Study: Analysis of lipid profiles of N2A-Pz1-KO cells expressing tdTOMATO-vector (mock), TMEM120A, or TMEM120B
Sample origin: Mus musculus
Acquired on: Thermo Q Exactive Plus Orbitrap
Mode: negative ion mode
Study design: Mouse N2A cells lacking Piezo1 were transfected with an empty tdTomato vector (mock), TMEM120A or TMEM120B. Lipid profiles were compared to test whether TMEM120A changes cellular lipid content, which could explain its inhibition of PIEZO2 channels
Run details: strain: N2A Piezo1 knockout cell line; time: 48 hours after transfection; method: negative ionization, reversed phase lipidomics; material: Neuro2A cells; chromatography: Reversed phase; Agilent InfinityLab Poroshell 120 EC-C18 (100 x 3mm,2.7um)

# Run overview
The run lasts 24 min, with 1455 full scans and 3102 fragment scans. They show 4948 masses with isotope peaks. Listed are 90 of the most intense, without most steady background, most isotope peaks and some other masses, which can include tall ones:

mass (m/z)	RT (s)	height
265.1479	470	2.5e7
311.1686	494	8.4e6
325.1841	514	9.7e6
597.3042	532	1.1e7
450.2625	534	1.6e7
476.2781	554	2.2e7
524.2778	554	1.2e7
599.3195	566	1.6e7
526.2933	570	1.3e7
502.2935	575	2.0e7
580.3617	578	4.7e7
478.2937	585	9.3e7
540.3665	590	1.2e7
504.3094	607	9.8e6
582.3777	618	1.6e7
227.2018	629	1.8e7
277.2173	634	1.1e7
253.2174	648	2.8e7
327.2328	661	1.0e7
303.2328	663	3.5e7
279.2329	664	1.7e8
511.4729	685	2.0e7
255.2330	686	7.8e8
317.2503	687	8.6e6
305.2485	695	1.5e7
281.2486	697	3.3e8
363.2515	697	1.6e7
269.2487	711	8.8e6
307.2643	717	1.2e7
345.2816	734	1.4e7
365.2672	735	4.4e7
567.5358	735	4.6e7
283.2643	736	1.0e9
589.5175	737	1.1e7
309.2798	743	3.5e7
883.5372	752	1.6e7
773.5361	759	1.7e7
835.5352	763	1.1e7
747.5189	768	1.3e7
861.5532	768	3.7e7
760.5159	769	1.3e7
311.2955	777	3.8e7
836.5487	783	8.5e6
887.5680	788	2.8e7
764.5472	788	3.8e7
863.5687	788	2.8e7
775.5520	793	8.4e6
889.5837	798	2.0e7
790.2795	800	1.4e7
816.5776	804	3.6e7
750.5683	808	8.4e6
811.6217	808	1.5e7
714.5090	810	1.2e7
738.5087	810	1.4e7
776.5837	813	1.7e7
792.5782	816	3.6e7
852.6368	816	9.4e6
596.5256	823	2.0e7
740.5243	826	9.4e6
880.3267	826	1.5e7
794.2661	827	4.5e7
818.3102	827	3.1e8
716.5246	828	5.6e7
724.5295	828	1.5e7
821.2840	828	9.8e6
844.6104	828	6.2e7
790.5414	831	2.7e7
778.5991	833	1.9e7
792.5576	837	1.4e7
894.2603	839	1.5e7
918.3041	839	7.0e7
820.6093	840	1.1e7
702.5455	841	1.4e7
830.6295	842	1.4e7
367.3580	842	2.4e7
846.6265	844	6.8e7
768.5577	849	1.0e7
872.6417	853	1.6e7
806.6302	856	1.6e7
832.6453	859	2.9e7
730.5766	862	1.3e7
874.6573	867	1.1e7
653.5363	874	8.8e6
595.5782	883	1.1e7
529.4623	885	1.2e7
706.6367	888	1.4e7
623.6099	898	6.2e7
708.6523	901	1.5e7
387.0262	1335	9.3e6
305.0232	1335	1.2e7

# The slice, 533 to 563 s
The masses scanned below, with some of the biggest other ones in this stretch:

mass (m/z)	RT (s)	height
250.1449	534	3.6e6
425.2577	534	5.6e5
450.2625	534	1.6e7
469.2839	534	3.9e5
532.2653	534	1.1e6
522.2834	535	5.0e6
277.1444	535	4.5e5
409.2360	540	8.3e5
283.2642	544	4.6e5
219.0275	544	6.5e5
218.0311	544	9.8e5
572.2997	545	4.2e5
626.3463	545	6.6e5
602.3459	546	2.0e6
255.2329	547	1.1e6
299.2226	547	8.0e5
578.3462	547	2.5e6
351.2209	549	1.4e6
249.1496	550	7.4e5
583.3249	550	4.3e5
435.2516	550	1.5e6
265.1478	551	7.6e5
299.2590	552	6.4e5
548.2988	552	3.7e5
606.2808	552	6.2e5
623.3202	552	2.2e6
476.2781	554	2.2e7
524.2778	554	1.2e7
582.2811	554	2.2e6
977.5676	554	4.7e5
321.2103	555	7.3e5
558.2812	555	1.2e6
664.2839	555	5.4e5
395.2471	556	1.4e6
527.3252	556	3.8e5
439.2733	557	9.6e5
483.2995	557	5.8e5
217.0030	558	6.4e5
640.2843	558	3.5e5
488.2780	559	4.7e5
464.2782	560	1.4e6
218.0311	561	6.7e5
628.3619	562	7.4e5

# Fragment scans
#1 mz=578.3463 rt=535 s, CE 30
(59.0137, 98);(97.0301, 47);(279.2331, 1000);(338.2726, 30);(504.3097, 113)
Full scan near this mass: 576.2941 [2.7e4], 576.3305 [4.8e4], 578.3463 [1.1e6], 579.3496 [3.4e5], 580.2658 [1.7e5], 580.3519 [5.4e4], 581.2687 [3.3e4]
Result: Likely the lipid LPC 18:2 (C26H50NO7P, [M+CH3COO]-).
Fragment ions:
  504.3097 C25H47NO7P- (loss of C3H6O2)
  279.2331 C18H31O2-
  97.0301 C5H5O2-
  59.0137 C2H3O2-

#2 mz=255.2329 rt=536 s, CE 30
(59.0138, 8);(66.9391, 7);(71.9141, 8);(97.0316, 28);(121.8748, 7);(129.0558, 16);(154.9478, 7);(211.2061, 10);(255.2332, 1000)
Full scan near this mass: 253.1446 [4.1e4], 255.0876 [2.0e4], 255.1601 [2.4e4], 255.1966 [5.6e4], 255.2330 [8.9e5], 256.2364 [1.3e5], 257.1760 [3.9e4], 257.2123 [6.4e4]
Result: Best ion formula, uncertain: C16H31O2-.

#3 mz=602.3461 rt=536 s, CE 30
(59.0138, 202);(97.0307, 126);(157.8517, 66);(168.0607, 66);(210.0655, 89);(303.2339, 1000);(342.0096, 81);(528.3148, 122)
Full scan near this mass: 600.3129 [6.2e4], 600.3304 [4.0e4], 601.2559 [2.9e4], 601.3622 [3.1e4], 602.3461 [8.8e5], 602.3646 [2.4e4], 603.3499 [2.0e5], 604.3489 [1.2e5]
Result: Likely the lipid LPC 20:4 (C28H50NO7P, [M+CH3COO]-).
Fragment ions:
  303.2339 C20H31O2-
  97.0307 C5H5O2-
  59.0138 C2H3O2-

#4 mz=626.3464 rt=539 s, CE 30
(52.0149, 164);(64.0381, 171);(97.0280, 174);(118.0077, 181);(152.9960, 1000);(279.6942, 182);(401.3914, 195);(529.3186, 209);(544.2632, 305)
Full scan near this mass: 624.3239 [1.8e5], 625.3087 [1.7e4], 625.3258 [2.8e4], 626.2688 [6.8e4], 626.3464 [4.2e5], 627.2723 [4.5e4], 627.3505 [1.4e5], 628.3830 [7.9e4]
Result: Tentatively the lipid LPS 26:5 (C32H54NO9P, [M-H]-).
Fragment ions:
  544.2632 C30H41O7P-•
  152.9960 C3H6O5P-

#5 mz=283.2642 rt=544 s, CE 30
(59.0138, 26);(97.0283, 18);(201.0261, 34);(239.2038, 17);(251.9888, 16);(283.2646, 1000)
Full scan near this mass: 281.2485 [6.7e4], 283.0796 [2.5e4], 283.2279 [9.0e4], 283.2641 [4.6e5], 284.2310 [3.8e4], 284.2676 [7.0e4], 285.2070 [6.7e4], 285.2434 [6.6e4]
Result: Ion formula C18H35O2-; adduct and structure open. Possibly formed in the source.

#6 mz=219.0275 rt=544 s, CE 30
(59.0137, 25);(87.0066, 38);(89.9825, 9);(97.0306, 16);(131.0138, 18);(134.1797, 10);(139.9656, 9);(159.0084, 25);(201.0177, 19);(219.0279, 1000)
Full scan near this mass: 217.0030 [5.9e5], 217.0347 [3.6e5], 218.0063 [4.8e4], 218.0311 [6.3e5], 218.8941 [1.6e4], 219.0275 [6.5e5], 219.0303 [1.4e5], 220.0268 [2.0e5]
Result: Precursor loses H2O to 201.0177. By mass alone: 97.0306 C5H5O2-, 59.0137 C2H3O2-.

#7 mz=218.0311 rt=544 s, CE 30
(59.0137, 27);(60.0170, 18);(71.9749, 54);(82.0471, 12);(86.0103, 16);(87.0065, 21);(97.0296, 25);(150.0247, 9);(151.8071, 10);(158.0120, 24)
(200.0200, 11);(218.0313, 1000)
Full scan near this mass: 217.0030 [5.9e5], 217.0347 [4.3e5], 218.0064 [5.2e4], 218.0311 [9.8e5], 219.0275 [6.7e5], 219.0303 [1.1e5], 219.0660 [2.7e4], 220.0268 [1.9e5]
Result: Precursor loses H2O to 200.0200. By mass alone: 59.0137 C2H3O2-.

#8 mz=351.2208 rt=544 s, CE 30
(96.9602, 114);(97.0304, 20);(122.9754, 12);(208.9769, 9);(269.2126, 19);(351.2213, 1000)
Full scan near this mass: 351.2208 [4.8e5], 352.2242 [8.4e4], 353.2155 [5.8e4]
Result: Candidate ion formulas, none certain: C17H35O5S-, score 0.80. The first would be C17H36O5S as [M-H]-. If C17H35O5S-: fragments: 269.2126 C16H29O3-, 122.9754 C2H3O4S-, 97.0304 C5H5O2-, 96.9602 HO4S-.

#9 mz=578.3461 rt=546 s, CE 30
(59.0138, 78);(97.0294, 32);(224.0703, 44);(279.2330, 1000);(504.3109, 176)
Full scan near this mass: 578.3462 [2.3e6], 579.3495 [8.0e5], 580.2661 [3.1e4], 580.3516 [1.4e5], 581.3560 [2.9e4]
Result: Likely the lipid LPC 18:2 (C26H50NO7P, [M+CH3COO]-).
Fragment ions:
  504.3109 C25H47NO7P- (loss of C3H6O2)
  279.2330 C18H31O2-
  59.0138 C2H3O2-

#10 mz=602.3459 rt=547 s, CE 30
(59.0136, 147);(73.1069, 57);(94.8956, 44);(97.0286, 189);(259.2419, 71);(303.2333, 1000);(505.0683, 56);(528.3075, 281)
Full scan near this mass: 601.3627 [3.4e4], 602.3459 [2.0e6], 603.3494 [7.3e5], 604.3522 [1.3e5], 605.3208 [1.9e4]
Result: Likely the lipid LPC 20:4 (C28H50NO7P, [M+CH3COO]-).
Fragment ions:
  528.3075 C27H47NO7P- (loss of C3H6O2)
  303.2333 C20H31O2-
  259.2419 C19H31-
  97.0286 C5H5O2-
  59.0136 C2H3O2-

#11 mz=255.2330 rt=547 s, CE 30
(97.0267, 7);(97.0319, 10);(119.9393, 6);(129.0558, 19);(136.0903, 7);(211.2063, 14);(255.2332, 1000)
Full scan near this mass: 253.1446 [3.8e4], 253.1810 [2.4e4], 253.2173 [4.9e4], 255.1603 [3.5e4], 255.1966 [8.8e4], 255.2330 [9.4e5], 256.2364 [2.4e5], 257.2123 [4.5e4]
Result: Ion formula C16H31O2-; adduct and structure open. A better scan would help confirm this.

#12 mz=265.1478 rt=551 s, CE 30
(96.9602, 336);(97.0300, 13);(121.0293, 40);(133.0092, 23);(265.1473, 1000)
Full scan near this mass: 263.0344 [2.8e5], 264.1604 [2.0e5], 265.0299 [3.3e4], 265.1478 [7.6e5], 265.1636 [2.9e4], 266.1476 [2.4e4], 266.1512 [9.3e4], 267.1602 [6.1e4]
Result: [M-H]- of C12H26O4S; probably Dodecyl sulfate, CCCCCCCCCCCCOS(=O)(=O)O or a near isomer. Class: Organic sulfuric acids and derivatives.
Fragment ions:
  265.1473 C12H25O4S- precursor
  96.9602 HO4S-

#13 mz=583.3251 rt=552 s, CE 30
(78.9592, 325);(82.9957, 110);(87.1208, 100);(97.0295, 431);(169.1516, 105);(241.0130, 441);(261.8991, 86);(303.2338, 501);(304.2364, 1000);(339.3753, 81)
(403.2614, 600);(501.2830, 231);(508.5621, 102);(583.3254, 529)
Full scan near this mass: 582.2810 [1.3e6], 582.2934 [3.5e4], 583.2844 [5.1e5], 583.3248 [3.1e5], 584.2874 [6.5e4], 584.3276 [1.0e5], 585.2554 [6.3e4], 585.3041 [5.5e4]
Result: Best ion formula, uncertain: C27H52O11P-. Class: Glycerophospholipids. The spectrum may be mixed.
Fragment ions:
  583.3254 C27H52O11P- precursor
  501.2830 C22H46O10P- (loss of C5H6O)
  403.2614 C21H40O5P-
  303.2338 C20H31O2-
  97.0295 C5H5O2-
  78.9592 O3P-

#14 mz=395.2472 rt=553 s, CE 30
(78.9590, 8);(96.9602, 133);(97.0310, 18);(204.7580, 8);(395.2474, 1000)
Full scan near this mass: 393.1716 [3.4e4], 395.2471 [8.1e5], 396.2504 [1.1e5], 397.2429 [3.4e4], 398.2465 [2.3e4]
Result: Best ion formula, uncertain: C19H39O6S-.
Fragment ions:
  395.2474 C19H39O6S- precursor
  96.9602 HO4S-

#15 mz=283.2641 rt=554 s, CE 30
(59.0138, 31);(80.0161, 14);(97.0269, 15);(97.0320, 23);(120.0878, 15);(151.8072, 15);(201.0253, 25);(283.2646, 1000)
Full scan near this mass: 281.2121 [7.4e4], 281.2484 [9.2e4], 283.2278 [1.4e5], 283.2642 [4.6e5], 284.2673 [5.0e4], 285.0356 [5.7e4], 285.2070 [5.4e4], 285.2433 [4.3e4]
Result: Ion formula C18H35O2-; adduct and structure open. A better scan would help confirm this.

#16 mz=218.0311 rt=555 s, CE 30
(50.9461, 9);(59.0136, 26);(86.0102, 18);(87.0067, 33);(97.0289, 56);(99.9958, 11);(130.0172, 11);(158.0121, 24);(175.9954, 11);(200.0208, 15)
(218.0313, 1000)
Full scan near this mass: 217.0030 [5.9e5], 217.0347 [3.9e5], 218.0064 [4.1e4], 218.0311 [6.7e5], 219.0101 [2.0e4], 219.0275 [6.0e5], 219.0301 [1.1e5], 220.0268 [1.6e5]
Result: Precursor loses H2O to 200.0208. By mass alone: 59.0136 C2H3O2-.

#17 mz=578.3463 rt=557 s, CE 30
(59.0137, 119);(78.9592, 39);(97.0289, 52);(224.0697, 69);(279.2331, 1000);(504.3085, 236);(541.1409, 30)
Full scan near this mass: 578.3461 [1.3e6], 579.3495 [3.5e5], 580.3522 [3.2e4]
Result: Likely the lipid LPC 18:2 (C26H50NO7P, [M+CH3COO]-).
Fragment ions:
  504.3085 C25H47NO7P- (loss of C3H6O2)
  279.2331 C18H31O2-
  224.0697 C7H15NO5P-
  97.0289 C5H5O2-
  59.0137 C2H3O2-

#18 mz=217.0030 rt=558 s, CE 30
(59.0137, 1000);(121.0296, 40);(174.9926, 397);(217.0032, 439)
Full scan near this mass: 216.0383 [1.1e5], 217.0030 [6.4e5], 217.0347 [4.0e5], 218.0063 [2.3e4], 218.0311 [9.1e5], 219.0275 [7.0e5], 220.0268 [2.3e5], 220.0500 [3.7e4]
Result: Candidate ion formulas, none certain: C7H6ClN2O4-, score 0.10. Precursor loses C2H2O to 174.9926. By mass alone: 59.0137 C2H3O2-.

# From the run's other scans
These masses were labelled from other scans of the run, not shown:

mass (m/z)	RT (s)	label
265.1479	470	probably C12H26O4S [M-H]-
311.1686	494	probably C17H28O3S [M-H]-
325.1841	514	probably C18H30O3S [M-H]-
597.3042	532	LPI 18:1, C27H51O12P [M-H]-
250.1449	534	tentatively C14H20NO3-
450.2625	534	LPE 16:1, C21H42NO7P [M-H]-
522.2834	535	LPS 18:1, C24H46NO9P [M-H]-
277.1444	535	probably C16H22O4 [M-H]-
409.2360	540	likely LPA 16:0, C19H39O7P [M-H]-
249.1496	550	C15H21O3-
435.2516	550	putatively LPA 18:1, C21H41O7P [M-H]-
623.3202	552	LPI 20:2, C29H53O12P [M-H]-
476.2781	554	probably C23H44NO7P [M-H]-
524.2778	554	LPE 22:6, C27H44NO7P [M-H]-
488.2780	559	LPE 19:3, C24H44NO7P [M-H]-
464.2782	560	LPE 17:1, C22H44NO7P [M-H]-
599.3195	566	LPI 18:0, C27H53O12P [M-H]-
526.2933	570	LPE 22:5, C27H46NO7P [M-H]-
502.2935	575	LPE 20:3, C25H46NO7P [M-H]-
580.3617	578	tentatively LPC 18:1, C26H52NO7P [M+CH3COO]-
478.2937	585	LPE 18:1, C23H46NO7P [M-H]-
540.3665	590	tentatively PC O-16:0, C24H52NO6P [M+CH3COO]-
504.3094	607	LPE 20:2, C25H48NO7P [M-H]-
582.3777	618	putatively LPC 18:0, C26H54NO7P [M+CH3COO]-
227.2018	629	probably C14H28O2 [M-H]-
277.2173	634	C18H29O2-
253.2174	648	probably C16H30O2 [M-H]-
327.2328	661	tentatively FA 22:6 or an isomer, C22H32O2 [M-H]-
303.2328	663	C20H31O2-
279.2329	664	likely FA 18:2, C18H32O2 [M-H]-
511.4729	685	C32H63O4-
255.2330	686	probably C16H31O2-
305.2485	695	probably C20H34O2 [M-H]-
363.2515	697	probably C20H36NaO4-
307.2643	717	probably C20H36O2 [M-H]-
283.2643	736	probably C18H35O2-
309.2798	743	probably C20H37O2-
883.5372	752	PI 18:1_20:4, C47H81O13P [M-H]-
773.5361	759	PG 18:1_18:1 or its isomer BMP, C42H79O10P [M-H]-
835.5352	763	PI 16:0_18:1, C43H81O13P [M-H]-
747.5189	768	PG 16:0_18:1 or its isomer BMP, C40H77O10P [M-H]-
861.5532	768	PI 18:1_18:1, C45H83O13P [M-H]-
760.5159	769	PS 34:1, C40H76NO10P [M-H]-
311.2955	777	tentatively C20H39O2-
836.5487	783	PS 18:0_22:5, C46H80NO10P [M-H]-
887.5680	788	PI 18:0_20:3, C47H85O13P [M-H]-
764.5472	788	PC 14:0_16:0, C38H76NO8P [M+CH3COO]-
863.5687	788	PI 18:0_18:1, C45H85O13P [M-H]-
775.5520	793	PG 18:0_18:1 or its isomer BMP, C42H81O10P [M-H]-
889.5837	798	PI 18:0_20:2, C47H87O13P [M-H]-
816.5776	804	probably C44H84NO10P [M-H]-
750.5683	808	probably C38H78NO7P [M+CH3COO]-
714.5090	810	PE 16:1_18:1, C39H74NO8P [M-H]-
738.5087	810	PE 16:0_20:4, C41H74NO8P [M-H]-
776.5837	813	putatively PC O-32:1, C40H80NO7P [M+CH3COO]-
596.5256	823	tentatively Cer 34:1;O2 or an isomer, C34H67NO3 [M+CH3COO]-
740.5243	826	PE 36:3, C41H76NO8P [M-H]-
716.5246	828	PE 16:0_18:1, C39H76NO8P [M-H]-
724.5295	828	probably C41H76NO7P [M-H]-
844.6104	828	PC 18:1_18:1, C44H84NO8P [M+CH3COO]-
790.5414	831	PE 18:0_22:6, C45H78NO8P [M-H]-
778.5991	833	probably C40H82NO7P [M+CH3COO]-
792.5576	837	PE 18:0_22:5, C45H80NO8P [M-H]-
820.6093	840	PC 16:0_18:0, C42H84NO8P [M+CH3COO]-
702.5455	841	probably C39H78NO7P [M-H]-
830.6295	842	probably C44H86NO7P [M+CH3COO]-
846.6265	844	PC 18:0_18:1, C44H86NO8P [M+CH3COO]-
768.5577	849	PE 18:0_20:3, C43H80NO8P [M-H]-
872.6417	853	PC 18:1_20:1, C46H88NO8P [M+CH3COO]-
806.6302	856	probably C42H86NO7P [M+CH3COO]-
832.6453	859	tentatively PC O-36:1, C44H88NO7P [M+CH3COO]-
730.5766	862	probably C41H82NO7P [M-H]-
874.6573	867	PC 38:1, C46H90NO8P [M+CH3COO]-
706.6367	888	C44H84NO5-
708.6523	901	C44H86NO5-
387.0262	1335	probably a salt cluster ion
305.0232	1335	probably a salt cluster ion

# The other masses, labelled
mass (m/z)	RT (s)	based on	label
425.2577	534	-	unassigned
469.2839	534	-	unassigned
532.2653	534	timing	probably [M-H+CH3COONa]- of the molecule that gives 450.2625 (LPE 16:1)
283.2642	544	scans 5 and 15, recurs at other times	probably C18H35O2- (perhaps background, or a peak's tail)
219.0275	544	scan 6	unassigned
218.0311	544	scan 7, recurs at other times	unassigned (perhaps background, or a peak's tail)
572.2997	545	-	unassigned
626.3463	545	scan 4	tentatively LPS 26:5, C32H54NO9P [M-H]-
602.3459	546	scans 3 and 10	likely LPC 20:4, C28H50NO7P [M+CH3COO]-
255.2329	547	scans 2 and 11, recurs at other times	tentatively C16H31O2- (perhaps background, or a peak's tail)
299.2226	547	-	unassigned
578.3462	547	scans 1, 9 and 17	likely LPC 18:2, C26H50NO7P [M+CH3COO]-
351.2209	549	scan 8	unassigned
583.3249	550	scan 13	tentatively C27H52O11P- (the spectrum may be mixed)
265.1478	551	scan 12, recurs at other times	likely Dodecyl sulfate or an isomer, C12H26O4S [M-H]-, usually a lab contaminant (perhaps background, or a peak's tail)
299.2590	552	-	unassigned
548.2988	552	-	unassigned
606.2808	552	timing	probably [M-H+CH3COONa]- of the molecule that gives 524.2778 (LPE 22:6)
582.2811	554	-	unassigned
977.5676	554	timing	probably [2M-H]- of the molecule that gives 488.2780 (LPE 19:3)
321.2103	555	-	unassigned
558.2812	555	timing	probably [M-H+CH3COONa]- of the molecule that gives 476.2781 (C23H44NO7P)
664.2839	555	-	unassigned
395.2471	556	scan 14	tentatively C19H39O6S-
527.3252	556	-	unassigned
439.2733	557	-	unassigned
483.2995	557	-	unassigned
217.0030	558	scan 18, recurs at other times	unassigned (perhaps background, or a peak's tail)
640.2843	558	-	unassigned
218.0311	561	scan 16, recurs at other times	unassigned (perhaps background, or a peak's tail)
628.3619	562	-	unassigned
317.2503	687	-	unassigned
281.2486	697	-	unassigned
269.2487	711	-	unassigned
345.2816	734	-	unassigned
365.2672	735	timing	probably [M-H+CH3COONa]- of the molecule that gives 283.2643 (C18H36O2)
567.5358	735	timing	probably [2M-H]- of the molecule that gives 283.2643 (C18H36O2)
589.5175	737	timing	probably [2M+Na-2H]- of the molecule that gives 283.2643 (C18H36O2)
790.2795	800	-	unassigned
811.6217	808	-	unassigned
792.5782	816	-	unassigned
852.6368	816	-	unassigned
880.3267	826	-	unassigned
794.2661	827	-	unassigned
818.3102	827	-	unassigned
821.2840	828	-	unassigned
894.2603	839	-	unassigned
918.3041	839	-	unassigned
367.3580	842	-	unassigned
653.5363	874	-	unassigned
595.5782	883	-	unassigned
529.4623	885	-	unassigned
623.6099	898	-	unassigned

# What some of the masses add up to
- At 534 s, 2 masses probably come from one molecule, LPE 16:1 (C21H42NO7P): 450.2625 [M-H]- and 532.2653 [M-H+CH3COONa]-.
- At 554 s, 2 masses probably come from one molecule, LPE 22:6 (C27H44NO7P): 524.2778 [M-H]- and 606.2808 [M-H+CH3COONa]-.
- At 554 s, 2 masses probably come from one molecule, C23H44NO7P: 476.2781 [M-H]- and 558.2812 [M-H+CH3COONa]-.
- At 559 s, 2 masses probably come from one molecule, LPE 19:3 (C24H44NO7P): 488.2780 [M-H]- and 977.5676 [2M-H]-.
- At 736 s, 4 masses probably come from one molecule, C18H36O2: 283.2643 [M-H]-, 365.2672 [M-H+CH3COONa]-, 567.5358 [2M-H]- and 589.5175 [2M+Na-2H]-.